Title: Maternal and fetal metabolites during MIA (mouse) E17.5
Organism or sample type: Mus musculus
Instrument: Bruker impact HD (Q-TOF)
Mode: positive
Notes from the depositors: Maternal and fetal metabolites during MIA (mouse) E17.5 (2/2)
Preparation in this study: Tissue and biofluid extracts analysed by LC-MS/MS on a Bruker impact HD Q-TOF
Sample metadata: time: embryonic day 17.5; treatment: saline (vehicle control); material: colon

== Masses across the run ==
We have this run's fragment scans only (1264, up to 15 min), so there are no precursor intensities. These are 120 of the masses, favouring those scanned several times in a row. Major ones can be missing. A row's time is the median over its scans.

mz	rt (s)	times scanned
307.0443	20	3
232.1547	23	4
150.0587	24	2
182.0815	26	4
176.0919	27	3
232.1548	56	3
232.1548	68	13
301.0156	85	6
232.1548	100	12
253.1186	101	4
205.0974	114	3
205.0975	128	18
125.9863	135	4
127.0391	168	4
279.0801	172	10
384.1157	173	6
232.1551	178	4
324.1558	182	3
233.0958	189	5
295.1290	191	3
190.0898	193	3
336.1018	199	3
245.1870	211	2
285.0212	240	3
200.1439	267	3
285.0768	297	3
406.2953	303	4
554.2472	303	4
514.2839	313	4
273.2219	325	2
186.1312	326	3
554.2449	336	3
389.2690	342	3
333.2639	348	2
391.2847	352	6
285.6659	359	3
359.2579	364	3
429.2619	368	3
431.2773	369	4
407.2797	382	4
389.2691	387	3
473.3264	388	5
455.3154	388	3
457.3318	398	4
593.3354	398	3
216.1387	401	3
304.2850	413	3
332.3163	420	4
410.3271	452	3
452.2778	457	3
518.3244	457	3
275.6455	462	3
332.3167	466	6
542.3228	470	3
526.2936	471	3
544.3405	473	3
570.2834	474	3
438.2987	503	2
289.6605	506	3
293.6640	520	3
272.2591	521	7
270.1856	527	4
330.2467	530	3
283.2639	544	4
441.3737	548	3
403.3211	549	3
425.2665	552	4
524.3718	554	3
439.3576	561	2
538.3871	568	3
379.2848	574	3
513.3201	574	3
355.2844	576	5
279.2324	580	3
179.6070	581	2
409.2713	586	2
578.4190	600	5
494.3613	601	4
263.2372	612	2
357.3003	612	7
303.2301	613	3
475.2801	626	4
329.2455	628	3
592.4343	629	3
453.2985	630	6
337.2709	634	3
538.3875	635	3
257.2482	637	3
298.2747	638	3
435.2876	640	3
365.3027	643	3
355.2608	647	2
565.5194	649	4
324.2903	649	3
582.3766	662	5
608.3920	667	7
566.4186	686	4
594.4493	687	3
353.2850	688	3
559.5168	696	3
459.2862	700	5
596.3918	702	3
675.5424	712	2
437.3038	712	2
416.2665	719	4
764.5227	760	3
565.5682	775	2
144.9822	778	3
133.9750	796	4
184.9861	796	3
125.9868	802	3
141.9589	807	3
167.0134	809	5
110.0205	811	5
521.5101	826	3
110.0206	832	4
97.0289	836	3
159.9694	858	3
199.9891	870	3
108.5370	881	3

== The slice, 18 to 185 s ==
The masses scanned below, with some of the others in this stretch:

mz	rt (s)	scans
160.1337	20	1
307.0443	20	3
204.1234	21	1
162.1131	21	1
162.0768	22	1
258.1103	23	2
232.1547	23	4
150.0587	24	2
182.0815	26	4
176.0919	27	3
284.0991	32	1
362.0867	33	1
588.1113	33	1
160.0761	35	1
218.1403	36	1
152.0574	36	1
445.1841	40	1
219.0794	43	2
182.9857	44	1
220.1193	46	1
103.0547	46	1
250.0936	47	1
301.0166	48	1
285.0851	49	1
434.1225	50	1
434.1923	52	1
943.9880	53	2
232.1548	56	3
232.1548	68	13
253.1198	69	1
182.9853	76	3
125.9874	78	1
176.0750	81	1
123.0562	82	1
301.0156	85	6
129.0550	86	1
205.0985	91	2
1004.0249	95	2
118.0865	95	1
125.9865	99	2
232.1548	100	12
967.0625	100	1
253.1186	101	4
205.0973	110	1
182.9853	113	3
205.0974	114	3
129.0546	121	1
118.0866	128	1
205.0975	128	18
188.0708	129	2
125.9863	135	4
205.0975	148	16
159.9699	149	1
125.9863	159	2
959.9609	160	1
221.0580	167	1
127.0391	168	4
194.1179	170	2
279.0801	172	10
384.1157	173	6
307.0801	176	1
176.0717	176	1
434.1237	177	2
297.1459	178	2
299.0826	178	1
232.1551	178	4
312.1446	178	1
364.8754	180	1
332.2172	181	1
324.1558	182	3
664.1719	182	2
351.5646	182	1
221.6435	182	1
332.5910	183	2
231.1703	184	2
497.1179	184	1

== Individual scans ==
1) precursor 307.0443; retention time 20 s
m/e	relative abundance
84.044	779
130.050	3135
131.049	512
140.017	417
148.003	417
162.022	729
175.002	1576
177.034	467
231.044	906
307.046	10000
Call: Best ion formula, uncertain: C10H12KN4O5+. Another ion of the same compound would help confirm this. (p = 0.55).
Assigned peaks: 307.046 = C10H12KN4O5+ (precursor) | 175.002 = C5H4KN4O+ (loss of C5H8O4) | 130.050 = C5H8NO3+ (loss of C5H4KN3O2) | 84.044 = C4H6NO+

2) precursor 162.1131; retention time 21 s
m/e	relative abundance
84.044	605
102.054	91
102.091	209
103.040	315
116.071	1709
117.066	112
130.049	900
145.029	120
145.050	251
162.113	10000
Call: Best ion formula, uncertain: C7H16NO3+. Another ion of the same compound would help confirm this. (p = 0.56).
Assigned peaks: 162.113 = C7H16NO3+ (precursor) | 116.071 = C5H10NO2+ (loss of C2H6O) | 103.040 = C4H7O3+ (loss of C3H9N) | 102.091 = C5H12NO+ (loss of C2H4O2) | 84.044 = C4H6NO+

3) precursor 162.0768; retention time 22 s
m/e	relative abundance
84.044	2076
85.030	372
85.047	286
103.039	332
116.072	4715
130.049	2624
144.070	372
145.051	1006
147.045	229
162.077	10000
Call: [M+H]+ of C6H11NO4, probably Glutamic acid gamma methyl ester, COC(=O)CCC(N)C(=O)O. (p = 0.77). Class: Carboxylic acids and derivatives. This scan alone may not settle the call.
Assigned peaks: 162.077 = C6H12NO4+ (precursor) | 145.051 = C6H9O4+ (loss of NH3) | 116.072 = C5H10NO2+ (loss of CH2O2) | 103.039 = C4H7O3+ (loss of C2H5NO) | 84.044 = C4H6NO+ (loss of C2H6O3)
Possible structures for C6H11NO4 [M+H]+ (probability): Glutamic acid gamma methyl ester, COC(=O)CCC(N)C(=O)O (0.77) | none of these (0.23)

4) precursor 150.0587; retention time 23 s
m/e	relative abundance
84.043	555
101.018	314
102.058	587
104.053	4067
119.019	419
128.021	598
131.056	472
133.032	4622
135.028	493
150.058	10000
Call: [M+H]+ of C5H11NO2S, probably Methionine, CSCCC(N)C(=O)O. (p = 0.85). Class: Carboxylic acids and derivatives. This scan alone may not settle the call.
Assigned peaks: 150.058 = C5H12NO2S+ (precursor) | 133.032 = C5H9O2S+ (loss of NH3) | 104.053 = C4H10NS+ (loss of CH2O2)
Possible structures for C5H11NO2S [M+H]+ (probability): Methionine, CSCCC(N)C(=O)O (0.85) | none of these (0.15)

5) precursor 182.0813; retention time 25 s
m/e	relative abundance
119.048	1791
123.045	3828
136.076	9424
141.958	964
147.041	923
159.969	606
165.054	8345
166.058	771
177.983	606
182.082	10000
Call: Best structure, with high confidence: Tyrosine, NC(Cc1ccc(O)cc1)C(=O)O (C9H11NO3, [M+H]+). (p = 0.91). Class: Carboxylic acids and derivatives. This scan alone may not settle the call.
Assigned peaks: 182.082 = C9H12NO3+ (precursor) | 136.076 = C8H10NO+ tyrosine immonium | 123.045 = C7H7O2+ (loss of C2H5NO)
Possible structures for C9H11NO3 [M+H]+ (probability): Tyrosine, NC(Cc1ccc(O)cc1)C(=O)O (0.91) | none of these (0.09)

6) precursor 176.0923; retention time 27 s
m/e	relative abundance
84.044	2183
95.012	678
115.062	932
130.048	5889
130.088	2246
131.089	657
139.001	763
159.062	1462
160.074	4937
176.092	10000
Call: C7H14NO4+; most likely C7H13NO4 as [M+H]+. No structure assigned.

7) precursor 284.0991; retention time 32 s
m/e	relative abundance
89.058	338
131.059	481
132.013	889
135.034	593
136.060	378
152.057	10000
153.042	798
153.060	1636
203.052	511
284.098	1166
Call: Ion formula C10H14N5O5+; adduct and structure open. This scan alone may not settle the call. (p = 0.93).
Assigned peaks: 284.098 = C10H14N5O5+ (precursor) | 153.042 = C5H5N4O2+ (loss of C5H9NO3) | 152.057 = C5H6N5O+ (loss of C5H8O4)

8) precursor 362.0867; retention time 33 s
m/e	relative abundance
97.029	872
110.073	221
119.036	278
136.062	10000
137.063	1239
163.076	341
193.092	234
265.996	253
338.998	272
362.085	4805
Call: C11H17N5O7P+; most likely C11H16N5O7P as [M+H]+. No structure assigned. (p = 0.95).
Assigned peaks: 362.085 = C11H17N5O7P+ (precursor) | 136.062 = C5H6N5+ | 97.029 = C5H5O2+
Possible structures for C11H16N5O7P [M+H]+ (probability): COP(=O)(O)OCC1OC(n2cnc3c(N)ncnc32)C(O)C1O (0.16) | none of these (0.84)

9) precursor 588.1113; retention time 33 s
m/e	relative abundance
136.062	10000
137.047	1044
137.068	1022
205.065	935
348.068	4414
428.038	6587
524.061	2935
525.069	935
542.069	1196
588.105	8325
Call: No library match. No confident formula. Losses from the precursor: C2H6O to 542.069. Low-mass fragments fit 136.062 C5H6N5+.

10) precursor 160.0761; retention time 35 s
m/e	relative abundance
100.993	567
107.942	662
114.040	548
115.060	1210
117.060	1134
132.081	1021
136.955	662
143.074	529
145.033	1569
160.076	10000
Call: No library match. No confident formula. Losses from the precursor: CO to 132.081. Low-mass fragments fit 132.081 C9H10N+.

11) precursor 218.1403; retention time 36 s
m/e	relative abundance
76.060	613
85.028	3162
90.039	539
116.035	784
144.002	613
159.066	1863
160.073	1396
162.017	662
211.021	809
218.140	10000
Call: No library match. No confident formula. Low-mass fragments fit 159.066 C7H11O4+, 116.035 C4H6NO3+, 85.028 C4H5O2+.

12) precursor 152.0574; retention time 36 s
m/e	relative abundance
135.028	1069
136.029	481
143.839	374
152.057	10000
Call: Best ion formula, uncertain: C5H6N5O+. This scan alone may not settle the call.

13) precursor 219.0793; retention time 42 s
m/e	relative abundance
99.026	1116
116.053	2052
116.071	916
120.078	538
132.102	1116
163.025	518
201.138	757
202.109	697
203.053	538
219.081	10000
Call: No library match. No confident formula. Low-mass fragments fit 116.071 C5H10NO2+.

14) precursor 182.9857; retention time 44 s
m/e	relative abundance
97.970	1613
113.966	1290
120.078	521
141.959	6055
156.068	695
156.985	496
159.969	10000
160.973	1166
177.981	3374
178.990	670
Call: Reads as inorganic or metal-containing ion. (p = 0.80)

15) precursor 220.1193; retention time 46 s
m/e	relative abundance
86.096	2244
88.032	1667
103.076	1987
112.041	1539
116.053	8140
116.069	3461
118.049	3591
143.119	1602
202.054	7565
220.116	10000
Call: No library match. No confident formula. Low-mass fragments fit 143.119 C7H15N2O+, 103.076 C5H11O2+.

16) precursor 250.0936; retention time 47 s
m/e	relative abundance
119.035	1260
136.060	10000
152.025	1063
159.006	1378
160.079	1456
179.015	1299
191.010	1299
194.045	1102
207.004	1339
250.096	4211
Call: Ion formula C10H12N5O3+; adduct and structure open. Another ion of the same compound would help confirm this.

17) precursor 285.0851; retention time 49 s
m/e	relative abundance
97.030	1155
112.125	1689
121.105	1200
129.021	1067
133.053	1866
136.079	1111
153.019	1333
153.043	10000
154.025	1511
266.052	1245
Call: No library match. No confident formula. Losses from the precursor: C5H8O4 to 153.043.

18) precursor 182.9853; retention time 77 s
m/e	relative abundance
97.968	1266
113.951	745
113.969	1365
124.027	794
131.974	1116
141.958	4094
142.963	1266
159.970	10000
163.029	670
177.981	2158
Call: Reads as inorganic or metal-containing ion. (p = 0.80)

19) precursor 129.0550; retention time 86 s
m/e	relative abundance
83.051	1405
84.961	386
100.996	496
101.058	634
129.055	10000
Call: Best ion formula, uncertain: C6H9O3+.

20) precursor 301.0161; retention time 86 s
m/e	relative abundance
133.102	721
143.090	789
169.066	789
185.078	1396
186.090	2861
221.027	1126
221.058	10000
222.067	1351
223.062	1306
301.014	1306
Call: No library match. No confident formula. Losses from the precursor: SO3 to 221.058.

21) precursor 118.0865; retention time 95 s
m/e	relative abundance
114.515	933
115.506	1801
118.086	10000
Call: Ion formula C5H12NO2+; adduct and structure open. This scan alone may not settle the call.

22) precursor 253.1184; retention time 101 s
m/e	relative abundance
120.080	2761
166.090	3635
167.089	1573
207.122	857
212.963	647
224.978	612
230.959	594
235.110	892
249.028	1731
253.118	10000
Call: Best ion formula, uncertain: C12H17N2O4+. This scan alone may not settle the call.

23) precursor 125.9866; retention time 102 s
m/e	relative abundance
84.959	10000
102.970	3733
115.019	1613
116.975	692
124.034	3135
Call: Reads as calcium adduct ion (CaC3H4NO2+). This scan alone may not settle the call. (p = 0.87)

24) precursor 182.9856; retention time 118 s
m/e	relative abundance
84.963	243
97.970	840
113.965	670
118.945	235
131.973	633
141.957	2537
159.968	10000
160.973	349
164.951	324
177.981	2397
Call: Reads as inorganic or metal-containing ion. (p = 0.80)

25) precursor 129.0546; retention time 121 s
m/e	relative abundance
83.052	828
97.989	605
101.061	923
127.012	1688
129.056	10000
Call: C6H9O3+; most likely C6H8O3 as [M+H]+. No structure assigned.

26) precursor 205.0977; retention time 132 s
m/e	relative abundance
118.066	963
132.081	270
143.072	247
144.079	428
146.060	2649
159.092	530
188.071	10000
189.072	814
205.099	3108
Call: [M+H]+, C11H12N2O2, NC(Cc1c[nH]c2ccccc12)C(=O)O, Tryptophan [level 2] Ambiguous: O=C(O)CNCc1c[nH]c2ccccc12 fits too.
Assigned peaks: 205.099 = C11H13N2O2+ (precursor) | 188.071 = C11H10NO2+ (loss of NH3) | 159.092 = C10H11N2+ (loss of CH2O2) | 146.060 = C9H8NO+ (loss of C2H5NO) | 132.081 = C9H10N+ (loss of C2H3NO2) | 118.066 = C8H8N+ (loss of C3H5NO2)

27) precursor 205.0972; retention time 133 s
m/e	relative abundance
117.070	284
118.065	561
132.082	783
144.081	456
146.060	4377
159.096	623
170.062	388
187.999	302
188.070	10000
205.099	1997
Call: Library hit: Tryptophan; C11H12N2O2; [M+H]+; NC(Cc1c[nH]c2ccccc12)C(=O)O. Ambiguous: O=C(O)CNCc1c[nH]c2ccccc12 fits too.
Assigned peaks: 205.099 = C11H13N2O2+ (precursor) | 146.060 = C9H8NO+ (loss of C2H5NO) | 144.081 = C10H10N+ (loss of CH3NO2) | 118.065 = C8H8N+ (loss of C3H5NO2)

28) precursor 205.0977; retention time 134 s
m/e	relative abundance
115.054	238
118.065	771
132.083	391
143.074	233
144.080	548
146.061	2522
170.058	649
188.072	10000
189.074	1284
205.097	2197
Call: Neutral formula C11H12N2O2 ([M+H]+); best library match Tryptophan, SMILES NC(Cc1c[nH]c2ccccc12)C(=O)O. Could also be O=C(O)CNCc1c[nH]c2ccccc12.
Assigned peaks: 205.097 = C11H13N2O2+ (precursor) | 188.072 = C11H10NO2+ (loss of NH3) | 146.061 = C9H8NO+ (loss of C2H5NO) | 118.065 = C8H8N+ (loss of C3H5NO2)

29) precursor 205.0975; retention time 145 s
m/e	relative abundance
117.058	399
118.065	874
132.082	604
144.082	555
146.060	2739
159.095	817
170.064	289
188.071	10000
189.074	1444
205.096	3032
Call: Level 2: Tryptophan | C11H12N2O2 | [M+H]+ | NC(Cc1c[nH]c2ccccc12)C(=O)O The spectrum does not separate it from O=C(O)CNCc1c[nH]c2ccccc12.
Assigned peaks: 205.096 = C11H13N2O2+ (precursor) | 188.071 = C11H10NO2+ (loss of NH3) | 146.060 = C9H8NO+ (loss of C2H5NO) | 144.082 = C10H10N+ (loss of CH3NO2) | 132.082 = C9H10N+ (loss of C2H3NO2) | 118.065 = C8H8N+ (loss of C3H5NO2)

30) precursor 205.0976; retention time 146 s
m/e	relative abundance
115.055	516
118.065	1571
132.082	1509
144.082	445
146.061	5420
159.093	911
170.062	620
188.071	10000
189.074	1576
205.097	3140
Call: Putatively Tryptophan (C11H12N2O2, [M+H]+): NC(Cc1c[nH]c2ccccc12)C(=O)O Could also be O=C(O)CNCc1c[nH]c2ccccc12.
Assigned peaks: 205.097 = C11H13N2O2+ (precursor) | 188.071 = C11H10NO2+ (loss of NH3) | 146.061 = C9H8NO+ (loss of C2H5NO) | 144.082 = C10H10N+ (loss of CH3NO2) | 118.065 = C8H8N+ (loss of C3H5NO2) | 115.055 = C9H7+ (loss of C2H6N2O2)

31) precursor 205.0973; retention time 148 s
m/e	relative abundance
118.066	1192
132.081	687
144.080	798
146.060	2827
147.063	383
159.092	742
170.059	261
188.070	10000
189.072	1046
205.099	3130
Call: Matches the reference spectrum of Tryptophan. Formula C11H12N2O2, ion [M+H]+, structure NC(Cc1c[nH]c2ccccc12)C(=O)O. Could also be O=C(O)CNCc1c[nH]c2ccccc12.
Assigned peaks: 205.099 = C11H13N2O2+ (precursor) | 188.070 = C11H10NO2+ (loss of NH3) | 159.092 = C10H11N2+ (loss of CH2O2) | 146.060 = C9H8NO+ (loss of C2H5NO) | 132.081 = C9H10N+ (loss of C2H3NO2) | 118.066 = C8H8N+ (loss of C3H5NO2)

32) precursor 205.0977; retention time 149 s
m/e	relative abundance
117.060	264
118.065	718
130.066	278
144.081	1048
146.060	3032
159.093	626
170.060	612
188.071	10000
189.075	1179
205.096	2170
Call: Putatively Tryptophan (C11H12N2O2, [M+H]+): NC(Cc1c[nH]c2ccccc12)C(=O)O Ambiguous: O=C(O)CNCc1c[nH]c2ccccc12 fits too.
Assigned peaks: 205.096 = C11H13N2O2+ (precursor) | 188.071 = C11H10NO2+ (loss of NH3) | 170.060 = C11H8NO+ (loss of H2O + NH3) | 146.060 = C9H8NO+ (loss of C2H5NO) | 144.081 = C10H10N+ (loss of CH3NO2) | 130.066 = C9H8N+ (loss of C2H5NO2) | 118.065 = C8H8N+ (loss of C3H5NO2)

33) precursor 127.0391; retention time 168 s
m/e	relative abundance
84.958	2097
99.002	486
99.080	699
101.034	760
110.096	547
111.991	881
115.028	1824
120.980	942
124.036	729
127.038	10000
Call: Best ion formula, uncertain: C6H7O3+. This scan alone may not settle the call.

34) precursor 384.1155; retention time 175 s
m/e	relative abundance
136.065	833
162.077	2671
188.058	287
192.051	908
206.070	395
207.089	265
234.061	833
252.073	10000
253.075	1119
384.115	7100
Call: Best structure, with high confidence: S-N6-succinyladenosine, O=C(O)CC(Nc1ncnc2c1ncn2C1OC(CO)C(O)C1O)C(=O)O (C14H17N5O8, [M+H]+). (p = 0.93).
Assigned peaks: 384.115 = C14H18N5O8+ (precursor) | 252.073 = C9H10N5O4+ (*n1cnc2c(NC(CC(=O)O)C(=O)O)ncnc21) | 234.061 = C8H12NO7+ (loss of C6H6N4O) | 192.051 = C6H10NO6+ (loss of C8H8N4O2)
Possible structures for C14H17N5O8 [M+H]+ (probability): S-N6-succinyladenosine, O=C(O)CC(Nc1ncnc2c1ncn2C1OC(CO)C(O)C1O)C(=O)O (0.93) | none of these (0.07)

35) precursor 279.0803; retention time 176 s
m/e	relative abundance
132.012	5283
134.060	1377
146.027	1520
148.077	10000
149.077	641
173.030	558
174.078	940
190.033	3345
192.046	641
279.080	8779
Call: Tentatively O=C(O)C1CSC(Cc2c[nH]c3ccc(O)cc23)N1 (C13H14N2O3S, [M+H]+). (p = 0.67).
Assigned peaks: 279.080 = C13H15N2O3S+ (precursor) | 190.033 = C10H8NOS+ (loss of C3H7NO2) | 148.077 = C9H10NO+ (loss of C4H5NO2S) | 146.027 = C5H8NO2S+ (loss of C8H7NO) | 134.060 = C8H8NO+ (loss of C5H7NO2S) | 132.012 = C4H6NO2S+ (loss of C9H9NO)
Possible structures for C13H14N2O3S [M+H]+ (probability): O=C(O)C1CSC(Cc2c[nH]c3ccc(O)cc23)N1 (0.67) | none of these (0.33)

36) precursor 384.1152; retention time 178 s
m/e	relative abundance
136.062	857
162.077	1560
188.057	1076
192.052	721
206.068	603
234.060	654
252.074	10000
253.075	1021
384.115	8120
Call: Putatively S-N6-succinyladenosine (C14H17N5O8, [M+H]+): O=C(O)CC(Nc1ncnc2c1ncn2C1OC(CO)C(O)C1O)C(=O)O.
Assigned peaks: 384.115 = C14H18N5O8+ (precursor) | 252.074 = C9H10N5O4+ (*n1cnc2c(NC(CC(=O)O)C(=O)O)ncnc21) | 206.068 = C8H8N5O2+ (loss of C6H10O6) | 192.052 = C7H6N5O2+ (loss of C7H12O6) | 188.057 = C8H6N5O+ (loss of C6H12O7) | 162.077 = C6H12NO4+ | 136.062 = C5H6N5+ protonated adenine

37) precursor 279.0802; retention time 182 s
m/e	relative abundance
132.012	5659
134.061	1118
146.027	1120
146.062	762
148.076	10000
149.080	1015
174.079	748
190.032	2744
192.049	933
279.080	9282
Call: Tentatively O=C(O)C1CSC(Cc2c[nH]c3ccc(O)cc23)N1 (C13H14N2O3S, [M+H]+). (p = 0.67).
Assigned peaks: 279.080 = C13H15N2O3S+ (precursor) | 192.049 = C10H10NOS+ (loss of C3H5NO2) | 148.076 = C9H10NO+ (loss of C4H5NO2S) | 146.027 = C5H8NO2S+ (loss of C8H7NO) | 134.061 = C8H8NO+ (loss of C5H7NO2S) | 132.012 = C4H6NO2S+ (loss of C9H9NO)
Possible structures for C13H14N2O3S [M+H]+ (probability): O=C(O)C1CSC(Cc2c[nH]c3ccc(O)cc23)N1 (0.67) | none of these (0.33)

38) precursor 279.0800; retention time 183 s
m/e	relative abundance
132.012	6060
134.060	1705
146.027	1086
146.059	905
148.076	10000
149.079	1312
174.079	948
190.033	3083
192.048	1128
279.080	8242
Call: Tentatively O=C(O)C1CSC(Cc2c[nH]c3ccc(O)cc23)N1 (C13H14N2O3S, [M+H]+). (p = 0.68).
Assigned peaks: 279.080 = C13H15N2O3S+ (precursor) | 192.048 = C10H10NOS+ (loss of C3H5NO2) | 190.033 = C10H8NOS+ (loss of C3H7NO2) | 148.076 = C9H10NO+ (loss of C4H5NO2S) | 146.027 = C5H8NO2S+ (loss of C8H7NO) | 134.060 = C8H8NO+ (loss of C5H7NO2S) | 132.012 = C4H6NO2S+ (loss of C9H9NO)
Possible structures for C13H14N2O3S [M+H]+ (probability): O=C(O)C1CSC(Cc2c[nH]c3ccc(O)cc23)N1 (0.68) | none of these (0.32)

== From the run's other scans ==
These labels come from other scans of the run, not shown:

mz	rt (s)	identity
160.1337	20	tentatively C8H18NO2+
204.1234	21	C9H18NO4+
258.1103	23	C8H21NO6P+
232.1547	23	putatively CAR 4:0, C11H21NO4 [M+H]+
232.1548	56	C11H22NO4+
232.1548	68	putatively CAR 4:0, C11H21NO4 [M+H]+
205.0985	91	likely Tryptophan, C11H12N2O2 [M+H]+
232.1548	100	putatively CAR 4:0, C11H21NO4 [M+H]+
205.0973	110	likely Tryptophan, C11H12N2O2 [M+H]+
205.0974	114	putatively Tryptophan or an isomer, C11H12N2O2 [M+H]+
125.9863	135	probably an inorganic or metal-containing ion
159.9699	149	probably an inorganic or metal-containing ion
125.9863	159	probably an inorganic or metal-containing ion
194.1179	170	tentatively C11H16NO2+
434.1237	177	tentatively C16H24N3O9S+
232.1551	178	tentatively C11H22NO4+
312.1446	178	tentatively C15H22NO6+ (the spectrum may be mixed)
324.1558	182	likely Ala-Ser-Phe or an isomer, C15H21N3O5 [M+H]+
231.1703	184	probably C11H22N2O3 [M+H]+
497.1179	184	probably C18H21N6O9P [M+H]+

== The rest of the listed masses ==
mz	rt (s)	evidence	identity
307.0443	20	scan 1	tentatively C10H12KN4O5+
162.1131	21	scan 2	tentatively C7H16NO3+
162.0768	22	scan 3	likely Glutamic acid gamma methyl ester, C6H11NO4 [M+H]+
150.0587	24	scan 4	likely Methionine, C5H11NO2S [M+H]+
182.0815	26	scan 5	likely Tyrosine, C9H11NO3 [M+H]+
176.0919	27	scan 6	probably C7H13NO4 [M+H]+
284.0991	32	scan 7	probably C10H14N5O5+
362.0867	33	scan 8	probably C11H16N5O7P [M+H]+
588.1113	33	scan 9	unknown
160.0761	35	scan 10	unknown
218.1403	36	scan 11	unknown
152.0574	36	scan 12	tentatively C5H6N5O+
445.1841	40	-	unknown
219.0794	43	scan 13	unknown
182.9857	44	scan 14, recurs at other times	probably an inorganic or metal-containing ion (perhaps background, or a peak's tail)
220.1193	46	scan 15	unknown
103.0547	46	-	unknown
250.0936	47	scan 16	probably C10H12N5O3+
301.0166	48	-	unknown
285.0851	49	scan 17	unknown
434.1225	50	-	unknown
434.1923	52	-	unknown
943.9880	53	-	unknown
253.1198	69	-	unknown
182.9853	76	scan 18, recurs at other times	probably an inorganic or metal-containing ion (perhaps background, or a peak's tail)
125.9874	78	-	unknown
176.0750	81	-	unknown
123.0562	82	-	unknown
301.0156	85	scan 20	unknown
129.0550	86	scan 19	tentatively C6H9O3+
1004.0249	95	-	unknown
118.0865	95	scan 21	probably C5H12NO2+
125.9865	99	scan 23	probably a calcium adduct ion
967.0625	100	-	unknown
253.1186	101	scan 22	tentatively C12H17N2O4+
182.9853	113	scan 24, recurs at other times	probably an inorganic or metal-containing ion (perhaps background, or a peak's tail)
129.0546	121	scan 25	probably C6H8O3 [M+H]+
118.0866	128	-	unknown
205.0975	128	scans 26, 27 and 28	putatively Tryptophan or an isomer, C11H12N2O2 [M+H]+
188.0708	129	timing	probably [M+H-NH3]+ of the molecule that gives 205.0975 (putatively Tryptophan or an isomer)
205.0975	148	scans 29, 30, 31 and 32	putatively Tryptophan or an isomer, C11H12N2O2 [M+H]+
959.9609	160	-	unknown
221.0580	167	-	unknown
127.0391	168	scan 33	tentatively C6H7O3+
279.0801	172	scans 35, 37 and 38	tentatively O=C(O)C1CSC(Cc2c[nH]c3ccc(O)cc23)N1, C13H14N2O3S [M+H]+
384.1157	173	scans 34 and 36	S-N6-succinyladenosine, C14H17N5O8 [M+H]+
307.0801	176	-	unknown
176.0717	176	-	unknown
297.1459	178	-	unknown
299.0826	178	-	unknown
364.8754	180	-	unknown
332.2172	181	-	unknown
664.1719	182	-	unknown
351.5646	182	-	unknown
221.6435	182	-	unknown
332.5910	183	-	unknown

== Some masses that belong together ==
- At 128 s, 2 masses probably come from one molecule, putatively Tryptophan or an isomer (C11H12N2O2): 205.0975 [M+H]+ and 188.0708 [M+H-NH3]+.